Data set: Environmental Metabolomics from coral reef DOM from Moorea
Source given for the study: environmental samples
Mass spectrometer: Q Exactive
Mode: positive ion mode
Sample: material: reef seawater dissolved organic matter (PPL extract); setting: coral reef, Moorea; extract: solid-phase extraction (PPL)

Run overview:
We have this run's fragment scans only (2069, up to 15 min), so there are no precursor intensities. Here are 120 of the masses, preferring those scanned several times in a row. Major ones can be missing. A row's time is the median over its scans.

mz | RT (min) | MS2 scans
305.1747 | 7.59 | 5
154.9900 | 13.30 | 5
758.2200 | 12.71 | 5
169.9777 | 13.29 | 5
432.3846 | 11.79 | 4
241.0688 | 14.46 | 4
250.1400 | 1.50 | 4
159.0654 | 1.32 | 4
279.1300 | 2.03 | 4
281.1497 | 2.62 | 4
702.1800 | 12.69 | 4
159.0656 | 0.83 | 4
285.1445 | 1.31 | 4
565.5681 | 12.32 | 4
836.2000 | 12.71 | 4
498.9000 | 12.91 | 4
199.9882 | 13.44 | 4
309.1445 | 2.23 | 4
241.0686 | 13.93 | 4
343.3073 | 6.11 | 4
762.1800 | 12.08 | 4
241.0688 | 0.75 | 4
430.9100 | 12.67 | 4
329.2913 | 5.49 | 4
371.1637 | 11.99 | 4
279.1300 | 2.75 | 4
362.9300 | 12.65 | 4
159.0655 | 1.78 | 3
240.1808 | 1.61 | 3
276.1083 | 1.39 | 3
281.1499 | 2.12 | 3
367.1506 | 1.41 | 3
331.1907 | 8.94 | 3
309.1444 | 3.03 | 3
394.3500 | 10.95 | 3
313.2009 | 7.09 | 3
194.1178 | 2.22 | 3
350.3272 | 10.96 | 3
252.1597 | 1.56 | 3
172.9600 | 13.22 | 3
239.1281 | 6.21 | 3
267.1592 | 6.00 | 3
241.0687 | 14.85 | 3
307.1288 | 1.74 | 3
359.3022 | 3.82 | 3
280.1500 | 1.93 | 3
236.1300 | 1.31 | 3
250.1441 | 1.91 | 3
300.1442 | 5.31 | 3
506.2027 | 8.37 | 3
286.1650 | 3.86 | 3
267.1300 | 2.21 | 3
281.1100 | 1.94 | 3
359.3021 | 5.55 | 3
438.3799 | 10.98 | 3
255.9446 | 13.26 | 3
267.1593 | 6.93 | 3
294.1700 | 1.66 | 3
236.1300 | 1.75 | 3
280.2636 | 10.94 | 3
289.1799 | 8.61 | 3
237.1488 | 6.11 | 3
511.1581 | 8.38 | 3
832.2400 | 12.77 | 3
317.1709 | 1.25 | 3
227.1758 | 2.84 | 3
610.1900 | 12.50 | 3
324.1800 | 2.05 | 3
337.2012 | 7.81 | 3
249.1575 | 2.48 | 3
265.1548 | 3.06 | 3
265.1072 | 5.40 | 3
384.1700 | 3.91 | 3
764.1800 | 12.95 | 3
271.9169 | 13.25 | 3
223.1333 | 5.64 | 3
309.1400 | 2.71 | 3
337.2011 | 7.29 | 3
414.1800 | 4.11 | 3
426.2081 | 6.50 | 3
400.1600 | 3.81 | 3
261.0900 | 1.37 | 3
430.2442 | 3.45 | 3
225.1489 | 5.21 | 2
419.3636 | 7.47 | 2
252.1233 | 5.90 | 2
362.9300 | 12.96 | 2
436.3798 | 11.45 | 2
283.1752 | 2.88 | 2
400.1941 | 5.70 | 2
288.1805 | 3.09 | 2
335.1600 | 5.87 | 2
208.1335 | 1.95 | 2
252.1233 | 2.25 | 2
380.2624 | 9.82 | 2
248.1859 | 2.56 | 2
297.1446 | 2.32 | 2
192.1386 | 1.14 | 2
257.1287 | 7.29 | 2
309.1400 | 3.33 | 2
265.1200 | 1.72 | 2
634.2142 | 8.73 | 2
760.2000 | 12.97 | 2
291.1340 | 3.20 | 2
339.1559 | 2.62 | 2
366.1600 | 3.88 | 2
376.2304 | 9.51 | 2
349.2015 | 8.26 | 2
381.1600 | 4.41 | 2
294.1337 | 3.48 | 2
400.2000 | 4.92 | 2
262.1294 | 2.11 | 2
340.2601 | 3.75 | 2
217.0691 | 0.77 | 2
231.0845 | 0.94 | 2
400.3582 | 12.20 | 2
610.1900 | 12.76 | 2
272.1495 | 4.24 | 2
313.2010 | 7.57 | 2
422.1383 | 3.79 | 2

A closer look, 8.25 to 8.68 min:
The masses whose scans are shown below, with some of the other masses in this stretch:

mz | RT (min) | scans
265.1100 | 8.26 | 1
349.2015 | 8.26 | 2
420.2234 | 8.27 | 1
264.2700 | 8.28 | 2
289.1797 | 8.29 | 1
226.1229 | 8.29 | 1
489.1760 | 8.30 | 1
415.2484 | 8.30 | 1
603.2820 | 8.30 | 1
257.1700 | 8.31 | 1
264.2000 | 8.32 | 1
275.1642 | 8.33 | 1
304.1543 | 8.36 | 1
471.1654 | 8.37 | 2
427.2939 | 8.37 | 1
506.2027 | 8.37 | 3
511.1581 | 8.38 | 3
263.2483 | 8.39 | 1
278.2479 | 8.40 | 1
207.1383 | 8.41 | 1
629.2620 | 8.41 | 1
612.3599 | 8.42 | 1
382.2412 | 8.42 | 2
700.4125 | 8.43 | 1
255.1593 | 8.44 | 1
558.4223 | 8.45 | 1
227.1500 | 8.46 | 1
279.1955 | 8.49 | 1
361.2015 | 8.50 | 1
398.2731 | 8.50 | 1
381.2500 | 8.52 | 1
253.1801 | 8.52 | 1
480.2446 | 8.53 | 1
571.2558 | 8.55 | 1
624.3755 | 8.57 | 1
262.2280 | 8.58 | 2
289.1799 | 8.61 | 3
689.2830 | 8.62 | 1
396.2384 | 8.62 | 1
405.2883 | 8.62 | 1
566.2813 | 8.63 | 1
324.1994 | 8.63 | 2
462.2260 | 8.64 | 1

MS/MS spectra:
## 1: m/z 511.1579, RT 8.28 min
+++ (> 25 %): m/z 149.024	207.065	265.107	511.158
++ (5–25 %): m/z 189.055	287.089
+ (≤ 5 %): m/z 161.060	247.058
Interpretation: Tentatively CC(O)COC(=O)c1ccc(C(=O)OCC(C)OC(=O)c2ccc(C(=O)OCC(C)O)cc2)cc1 or a related isomer (C25H28O10, [M+Na]+). Confidence 0.50.
Possible structures for C25H28O10 [M+Na]+ (probability): CC(O)COC(=O)c1ccc(C(=O)OCC(C)OC(=O)c2ccc(C(=O)OCC(C)O)cc2)cc1: 25%; CC(O)COC(=O)c1ccccc1C(=O)OCC(C)OC(=O)c1ccccc1C(=O)OCC(C)O (in silico): 6%; something else: 69%
Fragment ions: 511.158 = C25H28NaO10+ precursor; 287.089 = C14H16NaO5+; 265.107 = C14H17O5+; 207.065 = C11H11O4+; 189.055 = C11H9O3+; 161.060 = C10H9O2+; 149.024 = C8H5O3+

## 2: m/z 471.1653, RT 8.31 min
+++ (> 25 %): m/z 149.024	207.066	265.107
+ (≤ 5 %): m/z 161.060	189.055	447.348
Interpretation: Comes out with scan 1, and together they fit one molecule, C25H28O10, as [M+Na]+ there and [M+H-H2O]+ here. The ion is then C25H27O9+.
Fragment ions: 265.107 = C14H17O5+; 207.066 = C11H11O4+; 189.055 = C11H9O3+; 161.060 = C10H9O2+; 149.024 = C8H5O3+

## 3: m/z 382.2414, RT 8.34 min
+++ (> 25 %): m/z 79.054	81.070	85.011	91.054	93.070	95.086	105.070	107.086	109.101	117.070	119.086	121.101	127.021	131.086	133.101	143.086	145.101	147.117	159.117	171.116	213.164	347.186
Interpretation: Ion formula probably C21H36NO3S+. Confidence 0.52.
Fragment ions: 213.164 = C16H21+; 171.116 = C13H15+; 159.117 = C12H15+; 147.117 = C11H15+; 145.101 = C11H13+; 143.086 = C11H11+; 133.101 = C10H13+; 131.086 = C10H11+; 127.021 = C6H7OS+; 121.101 = C9H13+; 119.086 = C9H11+; 117.070 = C9H9+; 109.101 = C8H13+; 107.086 = C8H11+; 105.070 = C8H9+; 95.086 = C7H11+; 93.070 = C7H9+; 91.054 = C7H7+; 85.011 = C4H5S+; 81.070 = C6H9+; 79.054 = C6H7+

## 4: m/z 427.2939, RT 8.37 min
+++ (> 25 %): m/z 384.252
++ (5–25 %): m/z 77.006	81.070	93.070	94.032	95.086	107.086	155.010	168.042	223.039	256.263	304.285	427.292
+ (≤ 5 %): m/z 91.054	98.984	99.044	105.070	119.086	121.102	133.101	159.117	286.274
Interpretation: Fragments with one fitting formula: 107.086 C8H11+, 95.086 C7H11+, 93.070 C7H9+, 81.070 C6H9+.

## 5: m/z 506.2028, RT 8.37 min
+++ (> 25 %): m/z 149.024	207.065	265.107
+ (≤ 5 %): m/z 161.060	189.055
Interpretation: Elutes with scan 1, and together they fit one molecule, C25H28O10, as [M+Na]+ there and [M+NH4]+ here. That would make the ion C25H32NO10+.
Possible structures for C25H28O10 [M+NH4]+ (probability): CC(O)COC(=O)c1ccc(C(=O)OCC(C)OC(=O)c2ccc(C(=O)OCC(C)O)cc2)cc1: 6%; CC(O)COC(=O)c1ccccc1C(=O)OCC(C)OC(=O)c1ccccc1C(=O)OCC(C)O (in silico): 4%; something else: 90%
Fragment ions: 265.107 = C14H17O5+; 207.065 = C11H11O4+; 149.024 = C8H5O3+

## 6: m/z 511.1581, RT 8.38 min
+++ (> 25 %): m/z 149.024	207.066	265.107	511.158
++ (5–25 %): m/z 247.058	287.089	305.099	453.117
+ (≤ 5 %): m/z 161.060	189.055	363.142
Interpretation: Tentatively CC(O)COC(=O)c1ccc(C(=O)OCC(C)OC(=O)c2ccc(C(=O)OCC(C)O)cc2)cc1 or a related isomer (C25H28O10, [M+Na]+). Confidence 0.50.
Possible structures for C25H28O10 [M+Na]+ (probability): CC(O)COC(=O)c1ccc(C(=O)OCC(C)OC(=O)c2ccc(C(=O)OCC(C)O)cc2)cc1: 25%; CC(O)COC(=O)c1ccccc1C(=O)OCC(C)OC(=O)c1ccccc1C(=O)OCC(C)O (in silico): 6%; something else: 69%
Fragment ions: 511.158 = C25H28NaO10+ precursor; 453.117 = C22H22NaO9+ (C3H6O lost); 363.142 = C17H24NaO7+; 305.099 = C14H18NaO6+; 287.089 = C14H16NaO5+; 265.107 = C14H17O5+; 247.058 = C11H12NaO5+; 207.066 = C11H11O4+; 189.055 = C11H9O3+; 161.060 = C10H9O2+; 149.024 = C8H5O3+

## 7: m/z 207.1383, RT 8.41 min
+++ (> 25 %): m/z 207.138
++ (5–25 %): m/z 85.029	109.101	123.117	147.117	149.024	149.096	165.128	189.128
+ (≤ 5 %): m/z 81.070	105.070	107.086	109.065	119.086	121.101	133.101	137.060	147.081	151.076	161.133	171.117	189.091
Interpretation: Ion formula C13H19O2+; adduct and structure open. Confidence 0.99.
Fragment ions: 207.138 = C13H19O2+ precursor; 189.128 = C13H17O+ (H2O lost); 171.117 = C13H15+ (2 H2O lost); 165.128 = C11H17O+ (C2H2O lost); 161.133 = C12H17+ (CH2O2 lost); 151.076 = C9H11O2+ (C4H8 lost); 149.096 = C10H13O+ (C3H6O lost); 147.117 = C11H15+ (C2H4O2 lost); 147.081 = C10H11O+ (C3H8O lost); 137.060 = C8H9O2+ (C5H10 lost); 133.101 = C10H13+ (C3H6O2 lost); 123.117 = C9H15+ (C4H4O2 lost); 121.101 = C9H13+ (C4H6O2 lost); 119.086 = C9H11+ (C4H8O2 lost); 109.101 = C8H13+ (C5H6O2 lost); 109.065 = C7H9O+ (C6H10O lost); 107.086 = C8H11+; 105.070 = C8H9+; 85.029 = C4H5O2+; 81.070 = C6H9+

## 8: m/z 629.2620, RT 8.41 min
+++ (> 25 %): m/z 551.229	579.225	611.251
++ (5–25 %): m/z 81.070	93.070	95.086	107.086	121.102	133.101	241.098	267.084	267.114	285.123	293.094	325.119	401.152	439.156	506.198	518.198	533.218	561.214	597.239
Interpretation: Ion C34H37N4O8+, likely [M+H]+ of C34H36N4O8; structure open. Confidence 0.78.
Fragment ions: 611.251 = C34H35N4O7+ (H2O lost); 579.225 = C33H31N4O6+; 561.214 = C33H29N4O5+; 551.229 = C32H31N4O5+ (C2H6O3 lost); 518.198 = C33H28NO5+; 506.198 = C32H28NO5+; 325.119 = C18H17N2O4+; 285.123 = C16H17N2O3+; 267.114 = C16H15N2O2+; 241.098 = C14H13N2O2+; 133.101 = C10H13+; 121.102 = C9H13+; 107.086 = C8H11+; 95.086 = C7H11+; 93.070 = C7H9+; 81.070 = C6H9+

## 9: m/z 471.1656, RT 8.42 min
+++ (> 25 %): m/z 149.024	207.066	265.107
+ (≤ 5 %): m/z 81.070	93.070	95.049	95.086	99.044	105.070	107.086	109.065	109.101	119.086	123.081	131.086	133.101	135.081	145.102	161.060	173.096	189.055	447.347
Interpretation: Comes out with scan 1, and together they fit one molecule, C25H28O10, as [M+Na]+ there and [M+H-H2O]+ here. The ion is then C25H27O9+.
Fragment ions: 265.107 = C14H17O5+; 207.066 = C11H11O4+; 189.055 = C11H9O3+; 161.060 = C10H9O2+; 149.024 = C8H5O3+

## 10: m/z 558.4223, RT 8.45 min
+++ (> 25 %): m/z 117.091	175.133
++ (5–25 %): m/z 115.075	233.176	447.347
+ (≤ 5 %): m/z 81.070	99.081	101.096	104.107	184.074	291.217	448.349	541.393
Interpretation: [M+NH4]+ of C27H56O10; best candidate, uncertain: PPG (9), CC(O)COC(C)COC(C)COC(C)COC(C)COC(C)COC(C)COC(C)COC(C)CO. Confidence 0.67.
Possible structures for C27H56O10 [M+NH4]+ (probability): PPG (9), CC(O)COC(C)COC(C)COC(C)COC(C)COC(C)COC(C)COC(C)COC(C)CO: 67%; something else: 33%
Fragment ions: 233.176 = C12H25O4+; 175.133 = C9H19O3+; 117.091 = C6H13O2+; 115.075 = C6H11O2+; 99.081 = C6H11O+

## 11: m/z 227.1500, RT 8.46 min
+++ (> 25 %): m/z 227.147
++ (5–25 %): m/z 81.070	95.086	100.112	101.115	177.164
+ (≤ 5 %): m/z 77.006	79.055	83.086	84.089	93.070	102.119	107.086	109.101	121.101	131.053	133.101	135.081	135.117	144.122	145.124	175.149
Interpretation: Fragments with one fitting formula: 135.117 C10H15+, 133.101 C10H13+, 121.101 C9H13+, 109.101 C8H13+, 100.112 C6H14N+, 95.086 C7H11+, 93.070 C7H9+.

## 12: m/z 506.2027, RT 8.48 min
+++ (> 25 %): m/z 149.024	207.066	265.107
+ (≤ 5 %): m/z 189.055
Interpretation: Elutes with scan 1, and the two masses fit one molecule, C25H28O10, as [M+Na]+ there and [M+NH4]+ here. So this ion is probably C25H32NO10+.
Possible structures for C25H28O10 [M+NH4]+ (probability): CC(O)COC(=O)c1ccc(C(=O)OCC(C)OC(=O)c2ccc(C(=O)OCC(C)O)cc2)cc1: 6%; CC(O)COC(=O)c1ccccc1C(=O)OCC(C)OC(=O)c1ccccc1C(=O)OCC(C)O (in silico): 4%; something else: 90%
Fragment ions: 265.107 = C14H17O5+; 207.066 = C11H11O4+; 149.024 = C8H5O3+

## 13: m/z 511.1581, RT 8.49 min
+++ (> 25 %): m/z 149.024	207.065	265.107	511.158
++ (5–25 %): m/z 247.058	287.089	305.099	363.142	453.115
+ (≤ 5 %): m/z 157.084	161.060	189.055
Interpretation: Ion C25H28NaO10+, likely [M+Na]+ of C25H28O10; structure open. Confidence 0.98.
Possible structures for C25H28O10 [M+Na]+ (probability): CC(O)COC(=O)c1ccc(C(=O)OCC(C)OC(=O)c2ccc(C(=O)OCC(C)O)cc2)cc1: 25%; CC(O)COC(=O)c1ccccc1C(=O)OCC(C)OC(=O)c1ccccc1C(=O)OCC(C)O (in silico): 6%; something else: 69%
Fragment ions: 511.158 = C25H28NaO10+ precursor; 453.115 = C22H22NaO9+ (C3H6O lost); 363.142 = C17H24NaO7+; 305.099 = C14H18NaO6+; 287.089 = C14H16NaO5+; 265.107 = C14H17O5+; 247.058 = C11H12NaO5+; 207.065 = C11H11O4+; 149.024 = C8H5O3+

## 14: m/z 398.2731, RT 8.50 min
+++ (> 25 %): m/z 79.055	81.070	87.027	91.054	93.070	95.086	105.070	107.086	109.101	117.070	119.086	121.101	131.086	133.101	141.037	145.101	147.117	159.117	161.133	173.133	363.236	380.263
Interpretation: Ion C22H40NO3S+, likely [M+H]+ of C22H39NO3S; structure open. Confidence 0.72.
Fragment ions: 380.263 = C22H38NO2S+ (H2O lost); 363.236 = C22H35O2S+ (H2O + NH3 lost); 173.133 = C13H17+; 161.133 = C12H17+; 159.117 = C12H15+; 147.117 = C11H15+; 145.101 = C11H13+; 141.037 = C7H9OS+; 133.101 = C10H13+; 131.086 = C10H11+; 121.101 = C9H13+; 119.086 = C9H11+; 117.070 = C9H9+; 109.101 = C8H13+; 107.086 = C8H11+; 105.070 = C8H9+; 95.086 = C7H11+; 93.070 = C7H9+; 91.054 = C7H7+; 87.027 = C4H7S+; 81.070 = C6H9+; 79.055 = C6H7+

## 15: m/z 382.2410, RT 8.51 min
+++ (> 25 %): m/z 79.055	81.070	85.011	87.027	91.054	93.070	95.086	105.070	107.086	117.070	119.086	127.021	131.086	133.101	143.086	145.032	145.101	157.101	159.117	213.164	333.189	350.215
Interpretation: Precursor loses CH4O to 350.215. Formula candidates: C21H36NO3S+ 0.76. The first would be C21H35NO3S as [M+H]+. Assuming C21H36NO3S+: fragment formulas: 350.215 C20H32NO2S+, 333.189 C20H29O2S+, 213.164 C16H21+, 159.117 C12H15+, 157.101 C12H13+, 145.101 C11H13+, 145.032 C6H9O2S+, 143.086 C11H11+, 133.101 C10H13+, 131.086 C10H11+, 127.021 C6H7OS+, 119.086 C9H11+, 117.070 C9H9+, 107.086 C8H11+, 105.070 C8H9+, 95.086 C7H11+, 93.070 C7H9+, 91.054 C7H7+, 87.027 C4H7S+, 85.011 C4H5S+, 81.070 C6H9+, 79.055 C6H7+.

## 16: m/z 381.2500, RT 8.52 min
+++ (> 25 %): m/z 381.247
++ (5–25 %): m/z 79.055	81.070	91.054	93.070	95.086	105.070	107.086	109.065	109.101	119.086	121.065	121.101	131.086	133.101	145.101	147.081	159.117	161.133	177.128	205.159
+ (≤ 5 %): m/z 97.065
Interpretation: Fragments with one fitting formula: 161.133 C12H17+, 159.117 C12H15+, 145.101 C11H13+, 133.101 C10H13+, 131.086 C10H11+, 121.101 C9H13+, 121.065 C8H9O+, 119.086 C9H11+, 109.101 C8H13+, 109.065 C7H9O+, 107.086 C8H11+, 105.070 C8H9+, 97.065 C6H9O+, 95.086 C7H11+, 93.070 C7H9+, 91.054 C7H7+, 81.070 C6H9+, 79.055 C6H7+.

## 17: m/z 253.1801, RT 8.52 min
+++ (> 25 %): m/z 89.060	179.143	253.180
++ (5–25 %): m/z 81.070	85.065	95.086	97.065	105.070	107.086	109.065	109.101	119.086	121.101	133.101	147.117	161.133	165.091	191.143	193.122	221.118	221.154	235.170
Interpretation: Ion C15H25O3+, likely [M+H]+ of C15H24O3; structure open. Confidence 0.91.
Fragment ions: 253.180 = C15H25O3+ precursor; 235.170 = C15H23O2+ (H2O lost); 221.154 = C14H21O2+ (CH4O lost); 193.122 = C12H17O2+ (C3H8O lost); 191.143 = C13H19O+ (C2H6O2 lost); 179.143 = C12H19O+ (C3H6O2 lost); 165.091 = C10H13O2+ (C5H12O lost); 161.133 = C12H17+ (C3H8O3 lost); 147.117 = C11H15+; 133.101 = C10H13+; 121.101 = C9H13+; 119.086 = C9H11+; 109.101 = C8H13+; 109.065 = C7H9O+; 107.086 = C8H11+; 105.070 = C8H9+; 97.065 = C6H9O+; 95.086 = C7H11+; 85.065 = C5H9O+; 81.070 = C6H9+

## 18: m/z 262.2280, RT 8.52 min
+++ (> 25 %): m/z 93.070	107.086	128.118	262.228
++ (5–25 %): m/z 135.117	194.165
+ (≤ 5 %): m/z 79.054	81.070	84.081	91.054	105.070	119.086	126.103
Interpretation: Ion C16H28N3+, likely [M+H]+ of C16H27N3; structure open. Confidence 0.87.
Fragment ions: 262.228 = C16H28N3+ precursor; 194.165 = C11H20N3+ (C5H8 lost); 135.117 = C10H15+; 128.118 = C6H14N3+; 107.086 = C8H11+; 105.070 = C8H9+; 93.070 = C7H9+; 91.054 = C7H7+; 79.054 = C6H7+

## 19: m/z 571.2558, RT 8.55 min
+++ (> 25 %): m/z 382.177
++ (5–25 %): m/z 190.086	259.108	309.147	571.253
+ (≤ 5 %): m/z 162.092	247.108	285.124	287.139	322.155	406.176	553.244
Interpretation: Ion C32H35N4O6+, likely [M+H]+ of C32H34N4O6; structure open. Confidence 0.96.
Fragment ions: 571.253 = C32H35N4O6+ precursor; 553.244 = C32H33N4O5+ (H2O lost); 382.177 = C21H24N3O4+; 259.108 = C14H15N2O3+; 190.086 = C11H12NO2+

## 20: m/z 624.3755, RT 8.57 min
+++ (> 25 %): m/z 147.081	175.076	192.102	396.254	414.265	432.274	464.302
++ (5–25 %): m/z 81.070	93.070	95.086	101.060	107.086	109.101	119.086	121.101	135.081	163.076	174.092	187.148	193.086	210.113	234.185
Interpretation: Formula candidates: C33H54NO10+ 0.83. The first would be C33H50O10 as [M+NH4]+. Assuming C33H54NO10+: assigned ions: 464.302 C26H42NO6+, 432.274 C25H38NO5+, 414.265 C25H36NO4+, 234.185 C15H24NO+, 210.113 C11H16NO3+, 193.086 C11H13O3+, 192.102 C11H14NO2+, 187.148 C14H19+, 175.076 C11H11O2+, 174.092 C11H12NO+, 163.076 C10H11O2+, 147.081 C10H11O+, 135.081 C9H11O+, 121.101 C9H13+, 119.086 C9H11+, 109.101 C8H13+, 107.086 C8H11+, 101.060 C5H9O2+, 95.086 C7H11+, 93.070 C7H9+, 81.070 C6H9+.

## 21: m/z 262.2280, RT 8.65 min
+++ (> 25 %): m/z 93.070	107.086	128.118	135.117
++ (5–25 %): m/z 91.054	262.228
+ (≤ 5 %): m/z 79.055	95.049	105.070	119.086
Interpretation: Ion C16H28N3+, likely [M+H]+ of C16H27N3; structure open. Confidence 0.87.
Fragment ions: 262.228 = C16H28N3+ precursor; 135.117 = C10H15+; 128.118 = C6H14N3+; 107.086 = C8H11+; 93.070 = C7H9+; 91.054 = C7H7+

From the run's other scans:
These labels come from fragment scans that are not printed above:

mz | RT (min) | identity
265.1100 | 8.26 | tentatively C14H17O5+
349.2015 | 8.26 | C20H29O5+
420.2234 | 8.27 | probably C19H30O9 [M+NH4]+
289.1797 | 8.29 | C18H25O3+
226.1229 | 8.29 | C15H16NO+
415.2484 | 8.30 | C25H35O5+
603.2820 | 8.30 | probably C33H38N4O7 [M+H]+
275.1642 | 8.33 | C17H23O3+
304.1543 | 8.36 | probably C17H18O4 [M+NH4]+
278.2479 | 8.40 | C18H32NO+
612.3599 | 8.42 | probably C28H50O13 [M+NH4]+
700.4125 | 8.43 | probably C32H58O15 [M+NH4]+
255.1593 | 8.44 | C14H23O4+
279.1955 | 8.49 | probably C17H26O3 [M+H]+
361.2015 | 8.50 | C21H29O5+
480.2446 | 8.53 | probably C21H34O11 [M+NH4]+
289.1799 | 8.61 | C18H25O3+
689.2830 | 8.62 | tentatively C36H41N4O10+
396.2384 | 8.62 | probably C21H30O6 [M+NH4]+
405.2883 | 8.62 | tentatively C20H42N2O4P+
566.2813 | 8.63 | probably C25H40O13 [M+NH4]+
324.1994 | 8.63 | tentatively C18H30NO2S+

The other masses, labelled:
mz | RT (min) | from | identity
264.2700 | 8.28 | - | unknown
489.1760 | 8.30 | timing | probably [M+H]+ of the molecule that gives 511.1581 (C25H28O10), usually a lab contaminant
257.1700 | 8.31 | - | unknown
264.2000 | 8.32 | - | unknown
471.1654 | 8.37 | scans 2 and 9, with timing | probably [M+H-H2O]+ of the molecule that gives 511.1581 (C25H28O10), usually a lab contaminant
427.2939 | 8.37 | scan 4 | unknown
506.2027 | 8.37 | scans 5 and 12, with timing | probably [M+NH4]+ of the molecule that gives 511.1581 (C25H28O10), usually a lab contaminant
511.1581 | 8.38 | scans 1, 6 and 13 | tentatively CC(O)COC(=O)c1ccc(C(=O)OCC(C)OC(=O)c2ccc(C(=O)OCC(C)O)cc2)cc1 or an isomer, C25H28O10 [M+Na]+, usually a lab contaminant
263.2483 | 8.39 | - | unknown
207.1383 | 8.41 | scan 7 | C13H19O2+
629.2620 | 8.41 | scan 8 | probably C34H36N4O8 [M+H]+
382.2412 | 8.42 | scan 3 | tentatively C21H36NO3S+
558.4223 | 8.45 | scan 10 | tentatively PPG (9), C27H56O10 [M+NH4]+, usually a lab contaminant
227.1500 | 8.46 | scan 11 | unknown
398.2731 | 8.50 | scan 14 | probably C22H39NO3S [M+H]+
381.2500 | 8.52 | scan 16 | unknown
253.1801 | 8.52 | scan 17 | probably C15H24O3 [M+H]+
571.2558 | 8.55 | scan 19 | probably C32H34N4O6 [M+H]+
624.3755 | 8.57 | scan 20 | unknown
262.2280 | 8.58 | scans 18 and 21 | probably C16H27N3 [M+H]+
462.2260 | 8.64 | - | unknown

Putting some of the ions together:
- At 8.38 min, 4 masses probably come from one molecule, tentatively CC(O)COC(=O)c1ccc(C(=O)OCC(C)OC(=O)c2ccc(C(=O)OCC(C)O)cc2)cc1 or an isomer (C25H28O10), usually a lab contaminant: 511.1581 [M+Na]+, 489.1760 [M+H]+, 506.2027 [M+NH4]+ and 471.1654 [M+H-H2O]+.